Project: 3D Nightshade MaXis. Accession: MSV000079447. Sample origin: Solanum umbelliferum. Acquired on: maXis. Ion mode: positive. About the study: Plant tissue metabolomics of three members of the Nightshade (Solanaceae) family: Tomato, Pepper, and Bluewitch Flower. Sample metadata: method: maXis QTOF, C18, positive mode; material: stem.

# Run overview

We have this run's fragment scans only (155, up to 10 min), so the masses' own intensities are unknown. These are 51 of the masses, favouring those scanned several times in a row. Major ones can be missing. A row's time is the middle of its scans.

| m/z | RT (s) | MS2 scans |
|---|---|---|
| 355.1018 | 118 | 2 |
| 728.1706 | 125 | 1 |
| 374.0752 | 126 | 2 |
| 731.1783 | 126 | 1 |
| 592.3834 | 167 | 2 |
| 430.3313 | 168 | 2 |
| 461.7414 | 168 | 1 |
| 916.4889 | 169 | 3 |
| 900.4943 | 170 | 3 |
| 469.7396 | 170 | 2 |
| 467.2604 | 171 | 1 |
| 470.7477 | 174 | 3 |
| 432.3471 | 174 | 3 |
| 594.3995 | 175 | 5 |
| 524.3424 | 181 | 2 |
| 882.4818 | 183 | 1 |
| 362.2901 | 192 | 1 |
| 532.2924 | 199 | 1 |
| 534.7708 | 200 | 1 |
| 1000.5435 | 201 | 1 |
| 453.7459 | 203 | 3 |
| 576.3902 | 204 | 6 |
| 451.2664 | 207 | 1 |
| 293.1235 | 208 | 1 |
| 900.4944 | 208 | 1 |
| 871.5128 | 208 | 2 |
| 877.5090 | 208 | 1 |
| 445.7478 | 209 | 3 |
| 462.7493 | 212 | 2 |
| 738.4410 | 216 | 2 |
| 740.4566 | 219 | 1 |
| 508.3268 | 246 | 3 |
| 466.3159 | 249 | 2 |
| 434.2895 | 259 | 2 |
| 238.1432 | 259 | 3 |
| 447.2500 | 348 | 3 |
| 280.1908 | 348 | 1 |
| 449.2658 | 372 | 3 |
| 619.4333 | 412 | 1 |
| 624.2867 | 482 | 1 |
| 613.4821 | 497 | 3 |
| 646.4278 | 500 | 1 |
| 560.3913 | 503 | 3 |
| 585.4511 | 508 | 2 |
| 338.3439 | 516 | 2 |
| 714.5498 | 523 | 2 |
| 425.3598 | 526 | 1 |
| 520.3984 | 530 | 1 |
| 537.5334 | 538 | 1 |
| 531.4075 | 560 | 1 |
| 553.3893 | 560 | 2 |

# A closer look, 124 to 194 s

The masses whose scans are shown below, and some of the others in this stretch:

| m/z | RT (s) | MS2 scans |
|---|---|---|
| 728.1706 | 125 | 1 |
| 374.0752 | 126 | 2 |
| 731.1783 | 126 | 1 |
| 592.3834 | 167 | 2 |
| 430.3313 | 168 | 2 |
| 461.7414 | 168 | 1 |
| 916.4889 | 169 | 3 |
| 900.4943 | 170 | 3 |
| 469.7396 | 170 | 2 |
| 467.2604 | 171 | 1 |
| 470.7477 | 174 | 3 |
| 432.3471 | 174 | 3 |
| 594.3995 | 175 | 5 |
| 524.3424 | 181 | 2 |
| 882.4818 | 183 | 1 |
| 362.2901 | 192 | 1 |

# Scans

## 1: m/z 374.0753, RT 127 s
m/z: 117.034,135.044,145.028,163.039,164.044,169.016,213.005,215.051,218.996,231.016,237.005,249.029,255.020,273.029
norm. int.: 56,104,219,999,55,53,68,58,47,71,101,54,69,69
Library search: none. Ranked ion formulas (unconfirmed): C13H17N3O8P+ 0.10.

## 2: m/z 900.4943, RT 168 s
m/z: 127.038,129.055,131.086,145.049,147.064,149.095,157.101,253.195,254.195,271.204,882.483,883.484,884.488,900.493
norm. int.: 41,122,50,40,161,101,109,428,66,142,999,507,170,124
[M+H]+ of C45H73NO17; a weak lead is CC1CNC2(OC3CC4C5CC=C6CC(OC7OC(CO)C(O)C(OC8OC(CO)C(O)C(O)C8O)C7OC7OC(C)C(O)C(O)C7O)CCC6(C)C5CCC4(C)C3C2C)C(O)C1 or something close to it. Confidence 0.52.
Peak assignments: 900.493 precursor; 882.483 C45H72NO16+ (H2O lost); 271.204 C19H27O+; 253.195 C19H25+; 157.101 C12H13+; 149.095 C10H13O+; 147.064 C6H11O4+; 145.049 C6H9O4+; 131.086 C10H11+; 129.055 C6H9O3+; 127.038 C6H7O3+

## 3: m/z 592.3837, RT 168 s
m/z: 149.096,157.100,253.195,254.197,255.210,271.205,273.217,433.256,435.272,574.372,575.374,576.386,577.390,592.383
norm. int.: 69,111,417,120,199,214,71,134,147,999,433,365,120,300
C33H54NO8+; most likely C33H53NO8 as [M+H]+. No structure assigned. Confidence 0.74. Class: Steroids and steroid derivatives.
Peak assignments: 592.383 precursor; 574.372 C33H52NO7+ (H2O lost); 435.272 C25H39O6+; 433.256 C25H37O6+; 271.205 C19H27O+; 255.210 C19H27+; 253.195 C19H25+; 157.100 C12H13+; 149.096 C10H13O+

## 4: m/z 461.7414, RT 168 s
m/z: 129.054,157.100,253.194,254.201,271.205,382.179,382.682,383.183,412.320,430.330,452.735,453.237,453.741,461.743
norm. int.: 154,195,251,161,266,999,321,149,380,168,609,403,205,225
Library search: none. No confident formula.

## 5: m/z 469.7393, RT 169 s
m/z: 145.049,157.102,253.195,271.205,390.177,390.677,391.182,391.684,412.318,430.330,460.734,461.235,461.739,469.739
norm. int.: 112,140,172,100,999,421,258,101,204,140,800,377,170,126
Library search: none. No confident formula. By mass alone: 157.102 C12H13+.

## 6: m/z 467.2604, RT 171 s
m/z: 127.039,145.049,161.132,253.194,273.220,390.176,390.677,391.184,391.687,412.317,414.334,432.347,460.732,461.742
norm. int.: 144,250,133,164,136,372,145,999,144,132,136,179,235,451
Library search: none. No confident formula. By mass alone: 161.132 C12H17+.

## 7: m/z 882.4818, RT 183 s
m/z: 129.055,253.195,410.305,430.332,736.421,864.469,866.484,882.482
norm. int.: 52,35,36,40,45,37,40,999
Ion formula probably C45H72NO16+. Confidence 0.72.
Peak assignments: 882.482 precursor; 864.469 C45H70NO15+ (H2O lost); 736.421 C39H62NO12+; 430.332 C27H44NO3+; 410.305 C27H40NO2+; 253.195 C19H25+; 129.055 C6H9O3+

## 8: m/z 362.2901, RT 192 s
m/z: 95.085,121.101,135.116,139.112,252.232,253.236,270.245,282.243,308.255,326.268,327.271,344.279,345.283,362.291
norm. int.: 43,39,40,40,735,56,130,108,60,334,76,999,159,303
C19H40NO5+; most likely C19H39NO5 as [M+H]+. No structure assigned. Confidence 0.78.
Peak assignments: 362.291 precursor; 344.279 C19H38NO4+ (H2O lost); 326.268 C19H36NO3+ (2 H2O lost); 282.243 C17H32NO2+; 270.245 C16H32NO2+ (C3H8O3 lost); 252.232 C16H30NO+; 139.112 C9H15O+; 95.085 C7H11+

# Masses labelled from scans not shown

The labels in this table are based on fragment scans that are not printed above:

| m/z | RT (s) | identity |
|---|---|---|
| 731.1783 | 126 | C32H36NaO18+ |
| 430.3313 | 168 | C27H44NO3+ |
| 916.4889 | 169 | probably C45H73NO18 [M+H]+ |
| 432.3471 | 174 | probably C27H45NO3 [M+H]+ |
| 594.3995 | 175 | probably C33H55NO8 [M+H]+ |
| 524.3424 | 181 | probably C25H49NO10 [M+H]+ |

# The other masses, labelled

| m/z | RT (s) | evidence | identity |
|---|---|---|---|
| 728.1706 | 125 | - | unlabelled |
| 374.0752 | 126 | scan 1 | unlabelled |
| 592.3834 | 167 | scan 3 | probably C33H53NO8 [M+H]+ |
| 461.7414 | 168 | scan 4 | unlabelled |
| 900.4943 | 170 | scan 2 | tentatively CC1CNC2(OC3CC4C5CC=C6CC(OC7OC(CO)C(O)C(OC8OC(CO)C(O)C(O)C8O)C7OC7OC(C)C(O)C(O)C7O)CCC6(C)C5CCC4(C)C3C2C)C(O)C1 or an isomer, C45H73NO17 [M+H]+ |
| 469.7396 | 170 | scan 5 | unlabelled |
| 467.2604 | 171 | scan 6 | unlabelled |
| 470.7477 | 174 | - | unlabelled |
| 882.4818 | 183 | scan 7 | tentatively C45H72NO16+ |
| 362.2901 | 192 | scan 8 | probably C19H39NO5 [M+H]+ |